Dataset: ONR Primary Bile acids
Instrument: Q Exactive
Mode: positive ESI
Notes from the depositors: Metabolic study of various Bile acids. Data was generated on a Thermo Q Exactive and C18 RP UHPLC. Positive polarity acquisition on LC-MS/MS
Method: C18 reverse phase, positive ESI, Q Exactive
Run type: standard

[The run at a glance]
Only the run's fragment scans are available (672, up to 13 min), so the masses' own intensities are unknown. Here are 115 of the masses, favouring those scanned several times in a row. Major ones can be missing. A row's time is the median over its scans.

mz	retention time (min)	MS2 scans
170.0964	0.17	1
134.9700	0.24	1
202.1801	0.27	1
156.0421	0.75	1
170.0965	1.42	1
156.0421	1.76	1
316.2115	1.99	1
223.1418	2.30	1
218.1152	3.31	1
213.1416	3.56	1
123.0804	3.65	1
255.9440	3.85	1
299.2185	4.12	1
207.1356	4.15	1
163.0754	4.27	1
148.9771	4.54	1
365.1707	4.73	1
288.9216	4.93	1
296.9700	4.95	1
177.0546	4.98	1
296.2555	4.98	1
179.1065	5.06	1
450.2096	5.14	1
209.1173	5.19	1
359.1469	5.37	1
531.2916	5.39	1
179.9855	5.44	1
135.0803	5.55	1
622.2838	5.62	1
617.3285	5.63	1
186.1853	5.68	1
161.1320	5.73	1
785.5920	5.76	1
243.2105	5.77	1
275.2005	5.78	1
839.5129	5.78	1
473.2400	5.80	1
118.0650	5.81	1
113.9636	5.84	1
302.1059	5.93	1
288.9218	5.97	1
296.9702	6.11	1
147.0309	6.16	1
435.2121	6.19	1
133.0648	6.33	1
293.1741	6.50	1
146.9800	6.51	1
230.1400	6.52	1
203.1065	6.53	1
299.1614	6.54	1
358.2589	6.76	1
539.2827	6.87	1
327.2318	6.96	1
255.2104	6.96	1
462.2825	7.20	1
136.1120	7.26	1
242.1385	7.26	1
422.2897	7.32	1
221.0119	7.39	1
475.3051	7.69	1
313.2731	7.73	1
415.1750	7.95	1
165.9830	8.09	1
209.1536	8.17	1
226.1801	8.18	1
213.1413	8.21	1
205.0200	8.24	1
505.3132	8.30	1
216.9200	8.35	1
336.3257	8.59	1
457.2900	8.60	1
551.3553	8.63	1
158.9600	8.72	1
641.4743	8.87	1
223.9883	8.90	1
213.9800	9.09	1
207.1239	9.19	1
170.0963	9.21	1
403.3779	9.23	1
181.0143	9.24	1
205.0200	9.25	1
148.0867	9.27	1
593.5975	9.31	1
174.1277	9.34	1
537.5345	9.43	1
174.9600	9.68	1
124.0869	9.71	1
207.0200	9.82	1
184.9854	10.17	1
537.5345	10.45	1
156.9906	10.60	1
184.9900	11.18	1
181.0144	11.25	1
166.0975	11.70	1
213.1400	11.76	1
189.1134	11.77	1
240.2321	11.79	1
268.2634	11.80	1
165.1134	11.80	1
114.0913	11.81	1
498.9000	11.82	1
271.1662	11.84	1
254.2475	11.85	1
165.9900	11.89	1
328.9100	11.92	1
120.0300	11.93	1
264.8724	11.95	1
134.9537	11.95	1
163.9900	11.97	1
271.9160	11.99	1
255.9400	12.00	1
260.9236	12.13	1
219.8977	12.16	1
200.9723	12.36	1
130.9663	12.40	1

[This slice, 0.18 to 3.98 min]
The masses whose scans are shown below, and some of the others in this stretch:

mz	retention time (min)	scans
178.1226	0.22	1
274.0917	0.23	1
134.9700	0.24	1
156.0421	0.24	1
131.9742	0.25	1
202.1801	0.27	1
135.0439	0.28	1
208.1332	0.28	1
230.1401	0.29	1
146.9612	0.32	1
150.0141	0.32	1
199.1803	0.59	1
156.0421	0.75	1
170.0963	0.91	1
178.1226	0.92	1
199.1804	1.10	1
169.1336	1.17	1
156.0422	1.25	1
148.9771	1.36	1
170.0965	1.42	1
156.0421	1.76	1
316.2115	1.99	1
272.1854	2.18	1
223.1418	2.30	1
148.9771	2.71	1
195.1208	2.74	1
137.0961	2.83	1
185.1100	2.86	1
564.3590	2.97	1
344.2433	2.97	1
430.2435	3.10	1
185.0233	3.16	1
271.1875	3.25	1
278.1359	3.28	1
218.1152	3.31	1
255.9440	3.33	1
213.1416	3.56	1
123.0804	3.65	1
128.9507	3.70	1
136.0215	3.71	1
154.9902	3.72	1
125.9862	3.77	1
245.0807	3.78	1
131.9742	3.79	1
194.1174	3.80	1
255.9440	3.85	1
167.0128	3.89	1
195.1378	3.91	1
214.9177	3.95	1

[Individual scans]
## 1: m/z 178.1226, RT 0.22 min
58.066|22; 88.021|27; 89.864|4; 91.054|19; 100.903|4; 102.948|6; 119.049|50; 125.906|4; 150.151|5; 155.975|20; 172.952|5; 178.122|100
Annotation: Ion formula C11H16NO+; adduct and structure open.
Structure candidates for C11H16NO [M]+, most likely first: trimethyl(phenacyl)azanium, C[N+](C)(C)CC(=O)c1ccccc1: 0.23 | (3-formylphenyl)methyl-trimethylazanium, C[N+](C)(C)Cc1cccc(C=O)c1: 0.18 | (2-formylphenyl)methyl-trimethylazanium, C[N+](C)(C)Cc1ccccc1C=O: 0.17 | (4-formylphenyl)methyl-trimethylazanium, C[N+](C)(C)Cc1ccc(C=O)cc1: 0.04 | none of these: 0.38
Peak formulas, by exact mass: 58.066 C3H8N+ (loss of C8H8O) | 91.054 C7H7+ (loss of C4H9NO) | 119.049 C8H7O+ (loss of C3H9N) | 178.122 precursor

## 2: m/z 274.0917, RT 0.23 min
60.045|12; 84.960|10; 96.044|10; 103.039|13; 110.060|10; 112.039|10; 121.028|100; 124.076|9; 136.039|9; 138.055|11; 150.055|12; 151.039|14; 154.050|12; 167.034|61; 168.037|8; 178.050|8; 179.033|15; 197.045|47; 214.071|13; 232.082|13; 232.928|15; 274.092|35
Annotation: Ion formula C11H16NO7+; adduct and structure open.
Peak formulas, by exact mass: 60.045 C2H6NO+ | 96.044 C5H6NO+ (loss of C6H10O6) | 103.039 C4H7O3+ (loss of C7H9NO4) | 110.060 C6H8NO+ (loss of C5H8O6) | 112.039 C5H6NO2+ (loss of C6H10O5) | 121.028 C7H5O2+ (loss of C4H11NO5) | 124.076 C7H10NO+ (loss of C4H6O6) | 136.039 C7H6NO2+ (loss of C4H10O5) | 138.055 C7H8NO2+ (loss of C4H8O5) | 150.055 C8H8NO2+ (loss of C3H8O5) | 151.039 C8H7O3+ (loss of C3H9NO4) | 154.050 C7H8NO3+ (loss of C4H8O4) | 167.034 C8H7O4+ (loss of C3H9NO3) | 178.050 C9H8NO3+ | 179.033 C9H7O4+ | 197.045 C9H9O5+ (loss of C2H7NO2) | 214.071 C9H12NO5+ (loss of C2H4O2) | 232.082 C9H14NO6+ (loss of C2H2O) | 274.092 precursor

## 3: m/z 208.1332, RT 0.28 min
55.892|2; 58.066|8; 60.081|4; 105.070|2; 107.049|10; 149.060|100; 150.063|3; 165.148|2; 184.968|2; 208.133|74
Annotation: Ion formula C12H18NO2+; adduct and structure open.
Peak formulas, by exact mass: 58.066 C3H8N+ (loss of C9H10O2) | 107.049 C7H7O+ (loss of C5H11NO) | 149.060 C9H9O2+ (loss of C3H9N) | 208.133 precursor

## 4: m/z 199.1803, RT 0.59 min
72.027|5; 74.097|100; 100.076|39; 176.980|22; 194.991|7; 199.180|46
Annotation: C11H23N2O+; most likely C11H22N2O as [M+H]+. No structure assigned. Class: Organic carbonic acids and derivatives.
Structure candidates for C11H22N2O [M+H]+, most likely first: 3-cyclohexyl-1,1-diethylurea, CCN(CC)C(=O)NC1CCCCC1: 0.21 | none of these: 0.79
Peak formulas, by exact mass: 74.097 C4H12N+ (loss of C7H11NO) | 100.076 C5H10NO+ (loss of C6H13N) | 199.180 precursor

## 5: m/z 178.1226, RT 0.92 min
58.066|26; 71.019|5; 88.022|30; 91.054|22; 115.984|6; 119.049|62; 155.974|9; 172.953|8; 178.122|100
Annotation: Ion formula C11H16NO+; adduct and structure open.
Structure candidates for C11H16NO [M]+, most likely first: (3-formylphenyl)methyl-trimethylazanium, C[N+](C)(C)Cc1cccc(C=O)c1: 0.34 | (2-formylphenyl)methyl-trimethylazanium, C[N+](C)(C)Cc1ccccc1C=O: 0.27 | trimethyl(phenacyl)azanium, C[N+](C)(C)CC(=O)c1ccccc1: 0.16 | (4-formylphenyl)methyl-trimethylazanium, C[N+](C)(C)Cc1ccc(C=O)cc1: 0.04 | none of these: 0.19
Peak formulas, by exact mass: 58.066 C3H8N+ (loss of C8H8O) | 91.054 C7H7+ (loss of C4H9NO) | 119.049 C8H7O+ (loss of C3H9N) | 178.122 precursor

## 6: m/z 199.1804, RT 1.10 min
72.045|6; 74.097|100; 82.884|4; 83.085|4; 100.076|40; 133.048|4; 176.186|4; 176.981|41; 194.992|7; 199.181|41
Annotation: C11H23N2O+; most likely C11H22N2O as [M+H]+. No structure assigned. Class: Organic carbonic acids and derivatives.
Structure candidates for C11H22N2O [M+H]+, most likely first: 3-cyclohexyl-1,1-diethylurea, CCN(CC)C(=O)NC1CCCCC1: 0.21 | none of these: 0.79
Peak formulas, by exact mass: 72.045 C3H6NO+ (loss of C8H17N) | 74.097 C4H12N+ (loss of C7H11NO) | 83.085 C6H11+ (loss of C5H12N2O) | 100.076 C5H10NO+ (loss of C6H13N) | 199.181 precursor

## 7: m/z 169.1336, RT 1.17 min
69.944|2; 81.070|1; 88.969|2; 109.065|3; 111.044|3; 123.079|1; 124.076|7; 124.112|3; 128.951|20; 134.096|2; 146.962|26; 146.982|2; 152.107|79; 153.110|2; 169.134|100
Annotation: Ion formula C9H17N2O+; adduct and structure open.
Peak formulas, by exact mass: 109.065 C7H9O+ (loss of C2H8N2) | 124.076 C7H10NO+ (loss of C2H7N) | 152.107 C9H14NO+ (loss of NH3) | 169.134 precursor

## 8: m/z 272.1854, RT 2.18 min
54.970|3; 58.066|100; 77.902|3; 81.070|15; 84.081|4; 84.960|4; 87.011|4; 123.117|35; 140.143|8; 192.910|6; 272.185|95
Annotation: C14H26NO4+; most likely C14H25NO4 as [M+H]+. No structure assigned.
Structure candidates for C14H25NO4 [M+H]+, most likely first: COC(=O)CCC(=O)OC1CC(C)(C)NC(C)(C)C1: 0.25 | CC1(C)CC(OC(=O)CCCC(=O)O)CC(C)(C)N1: 0.23 | CC(CC(=O)OC1CC(C)(C)NC(C)(C)C1)C(=O)O: 0.04 | none of these: 0.48
Peak formulas, by exact mass: 58.066 C3H8N+ | 81.070 C6H9+ (loss of C8H17NO4) | 84.081 C5H10N+ (loss of C9H16O4) | 123.117 C9H15+ (loss of C5H11NO4) | 140.143 C9H18N+ (loss of C5H8O4) | 272.185 precursor

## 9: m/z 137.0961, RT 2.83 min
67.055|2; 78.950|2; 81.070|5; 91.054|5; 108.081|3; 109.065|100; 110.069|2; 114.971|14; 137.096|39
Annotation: C9H13O+; most likely C9H12O as [M+H]+. No structure assigned.
Peak formulas, by exact mass: 81.070 C6H9+ (loss of C3H4O) | 91.054 C7H7+ (loss of C2H6O) | 109.065 C7H9O+ (loss of C2H4) | 137.096 precursor

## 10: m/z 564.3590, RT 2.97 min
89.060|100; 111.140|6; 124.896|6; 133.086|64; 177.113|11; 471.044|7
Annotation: dodecaethylene glycol, OCCOCCOCCOCCOCCOCCOCCOCCOCCOCCOCCOCCO; C24H50O13, [M+NH4]+. No standard was run.
Structure candidates for C24H50O13 [M+NH4]+, most likely first: dodecaethylene glycol, OCCOCCOCCOCCOCCOCCOCCOCCOCCOCCOCCOCCO: 0.95 | none of these: 0.05
Peak formulas, by exact mass: 89.060 C4H9O2+ (*CCOCCO) | 133.086 C6H13O3+ (*CCOCCOCCO) | 177.113 C8H17O4+ (*CCOCCOCCOCCO)

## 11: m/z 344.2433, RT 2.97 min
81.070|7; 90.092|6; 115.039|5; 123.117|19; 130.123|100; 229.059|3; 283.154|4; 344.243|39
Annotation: C18H34NO5+; most likely C18H33NO5 as [M+H]+. No structure assigned.
Peak formulas, by exact mass: 81.070 C6H9+ | 90.092 C4H12NO+ | 115.039 C5H7O3+ | 123.117 C9H15+ | 130.123 C7H16NO+ | 344.243 precursor

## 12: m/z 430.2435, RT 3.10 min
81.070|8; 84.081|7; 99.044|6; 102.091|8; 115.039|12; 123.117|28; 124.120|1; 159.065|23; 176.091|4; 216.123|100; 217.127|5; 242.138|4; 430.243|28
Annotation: Ion formula C21H36NO8+; adduct and structure open.
Peak formulas, by exact mass: 81.070 C6H9+ | 84.081 C5H10N+ | 99.044 C5H7O2+ | 102.091 C5H12NO+ | 115.039 C5H7O3+ | 123.117 C9H15+ | 159.065 C7H11O4+ | 216.123 C10H18NO4+ | 242.138 C12H20NO4+ (loss of C9H16O4) | 430.243 precursor

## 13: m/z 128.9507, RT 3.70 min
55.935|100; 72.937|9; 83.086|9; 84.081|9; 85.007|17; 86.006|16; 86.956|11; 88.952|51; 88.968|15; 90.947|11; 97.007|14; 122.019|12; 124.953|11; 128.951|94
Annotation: Reads as inorganic or metal-containing ion.

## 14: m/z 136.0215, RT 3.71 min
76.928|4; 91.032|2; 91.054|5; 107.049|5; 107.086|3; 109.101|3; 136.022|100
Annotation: Best ion formula, uncertain: C7H6NS+. This scan alone may not settle the call.

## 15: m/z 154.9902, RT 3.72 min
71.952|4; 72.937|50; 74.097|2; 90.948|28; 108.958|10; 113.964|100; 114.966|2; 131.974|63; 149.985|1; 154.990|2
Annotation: Reads as inorganic or metal-containing ion.

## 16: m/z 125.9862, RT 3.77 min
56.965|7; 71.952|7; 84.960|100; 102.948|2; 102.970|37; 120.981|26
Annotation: Reads as calcium adduct ion (CaC3H4NO2+).

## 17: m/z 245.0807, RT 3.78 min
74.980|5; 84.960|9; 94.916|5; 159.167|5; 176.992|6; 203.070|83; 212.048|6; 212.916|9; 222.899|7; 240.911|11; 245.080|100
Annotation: Best ion formula, uncertain: C14H13O4+. This scan alone may not settle the call.
Peak formulas, by exact mass: 203.070 C12H11O3+ (loss of C2H2O) | 245.080 precursor

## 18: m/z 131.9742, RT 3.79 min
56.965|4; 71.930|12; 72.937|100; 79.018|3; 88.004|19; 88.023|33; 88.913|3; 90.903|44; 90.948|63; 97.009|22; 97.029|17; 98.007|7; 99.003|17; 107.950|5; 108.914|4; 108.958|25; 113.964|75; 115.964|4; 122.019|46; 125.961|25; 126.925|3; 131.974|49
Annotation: Reads as inorganic or metal-containing ion.

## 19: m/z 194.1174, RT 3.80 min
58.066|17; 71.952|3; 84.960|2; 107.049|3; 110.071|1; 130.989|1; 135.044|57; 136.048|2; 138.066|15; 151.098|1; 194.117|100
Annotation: [M]+ of C11H16NO2; best candidate, uncertain: (4-carboxyphenyl)methyl-trimethylazanium, C[N+](C)(C)Cc1ccc(C(=O)O)cc1.
Structure candidates for C11H16NO2 [M]+, most likely first: (4-carboxyphenyl)methyl-trimethylazanium, C[N+](C)(C)Cc1ccc(C(=O)O)cc1: 0.56 | (3-carboxyphenyl)methyl-trimethylazanium, C[N+](C)(C)Cc1cccc(C(=O)O)c1: 0.06 | none of these: 0.38
Peak formulas, by exact mass: 58.066 C3H8N+ (loss of C8H8O2) | 107.049 C7H7O+ (loss of C4H9NO) | 135.044 C8H7O2+ (loss of C3H9N) | 194.117 precursor

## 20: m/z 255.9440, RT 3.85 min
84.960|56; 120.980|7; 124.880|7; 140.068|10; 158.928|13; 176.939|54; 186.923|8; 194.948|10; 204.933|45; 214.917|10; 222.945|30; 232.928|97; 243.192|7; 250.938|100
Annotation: Reads as inorganic or metal-containing ion.

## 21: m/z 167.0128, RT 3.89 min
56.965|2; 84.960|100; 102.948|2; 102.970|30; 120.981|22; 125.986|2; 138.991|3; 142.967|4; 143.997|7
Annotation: Reads as inorganic or metal-containing ion.

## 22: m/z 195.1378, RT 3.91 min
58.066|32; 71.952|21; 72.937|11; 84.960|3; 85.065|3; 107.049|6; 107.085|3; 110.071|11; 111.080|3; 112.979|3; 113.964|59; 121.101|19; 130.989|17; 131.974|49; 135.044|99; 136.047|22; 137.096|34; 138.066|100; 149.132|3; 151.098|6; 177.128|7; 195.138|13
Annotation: C12H19O2+; most likely C12H18O2 as [M+H]+. No structure assigned.

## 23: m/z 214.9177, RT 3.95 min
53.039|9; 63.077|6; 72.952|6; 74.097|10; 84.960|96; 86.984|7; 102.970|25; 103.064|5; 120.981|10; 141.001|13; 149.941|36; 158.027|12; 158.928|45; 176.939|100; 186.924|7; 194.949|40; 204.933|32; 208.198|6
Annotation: Reads as inorganic or metal-containing ion.

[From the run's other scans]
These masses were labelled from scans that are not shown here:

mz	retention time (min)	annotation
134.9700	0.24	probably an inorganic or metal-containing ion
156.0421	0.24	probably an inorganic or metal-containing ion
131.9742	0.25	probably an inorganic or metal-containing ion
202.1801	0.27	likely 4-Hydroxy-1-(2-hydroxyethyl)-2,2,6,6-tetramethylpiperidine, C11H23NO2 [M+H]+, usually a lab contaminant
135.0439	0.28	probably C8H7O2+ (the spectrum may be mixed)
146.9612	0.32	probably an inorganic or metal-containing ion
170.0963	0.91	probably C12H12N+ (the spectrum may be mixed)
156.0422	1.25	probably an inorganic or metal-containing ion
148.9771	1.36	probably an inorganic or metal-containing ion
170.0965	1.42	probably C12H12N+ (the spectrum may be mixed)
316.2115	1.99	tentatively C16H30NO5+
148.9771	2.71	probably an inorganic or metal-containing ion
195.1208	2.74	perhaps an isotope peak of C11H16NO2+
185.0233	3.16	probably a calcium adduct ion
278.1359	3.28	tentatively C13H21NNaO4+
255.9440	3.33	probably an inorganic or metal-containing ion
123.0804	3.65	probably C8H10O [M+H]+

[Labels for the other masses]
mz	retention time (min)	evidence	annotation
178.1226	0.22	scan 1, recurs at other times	C11H16NO+ (perhaps background, or a peak's tail)
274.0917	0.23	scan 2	C11H16NO7+
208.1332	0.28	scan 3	C12H18NO2+
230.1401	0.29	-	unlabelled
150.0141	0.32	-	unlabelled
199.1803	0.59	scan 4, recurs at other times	probably C11H22N2O [M+H]+ (perhaps background, or a peak's tail)
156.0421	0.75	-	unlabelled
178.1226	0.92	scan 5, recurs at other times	C11H16NO+ (perhaps background, or a peak's tail)
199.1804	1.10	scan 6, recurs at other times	probably C11H22N2O [M+H]+ (perhaps background, or a peak's tail)
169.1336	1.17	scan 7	C9H17N2O+
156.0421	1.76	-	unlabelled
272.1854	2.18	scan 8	probably C14H25NO4 [M+H]+
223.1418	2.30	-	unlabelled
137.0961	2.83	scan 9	probably C9H12O [M+H]+
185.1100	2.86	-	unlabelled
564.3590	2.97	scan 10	dodecaethylene glycol, C24H50O13 [M+NH4]+, usually a lab contaminant
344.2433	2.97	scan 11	probably C18H33NO5 [M+H]+
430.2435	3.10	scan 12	C21H36NO8+
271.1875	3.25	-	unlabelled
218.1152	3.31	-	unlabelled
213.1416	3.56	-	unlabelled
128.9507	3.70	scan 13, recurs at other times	probably an inorganic or metal-containing ion (perhaps background, or a peak's tail)
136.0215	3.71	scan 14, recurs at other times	tentatively C7H6NS+ (perhaps background, or a peak's tail)
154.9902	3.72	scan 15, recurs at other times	probably an inorganic or metal-containing ion (perhaps background, or a peak's tail)
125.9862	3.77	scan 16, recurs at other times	probably a calcium adduct ion (perhaps background, or a peak's tail)
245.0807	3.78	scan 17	tentatively C14H13O4+
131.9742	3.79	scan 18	probably an inorganic or metal-containing ion
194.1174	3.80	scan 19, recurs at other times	tentatively (4-carboxyphenyl)methyl-trimethylazanium, C11H16NO2 [M]+, usually a lab contaminant (perhaps background, or a peak's tail)
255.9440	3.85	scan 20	probably an inorganic or metal-containing ion
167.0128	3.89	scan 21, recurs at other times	probably an inorganic or metal-containing ion (perhaps background, or a peak's tail)
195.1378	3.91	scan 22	probably C12H18O2 [M+H]+
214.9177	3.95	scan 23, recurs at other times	probably an inorganic or metal-containing ion (perhaps background, or a peak's tail)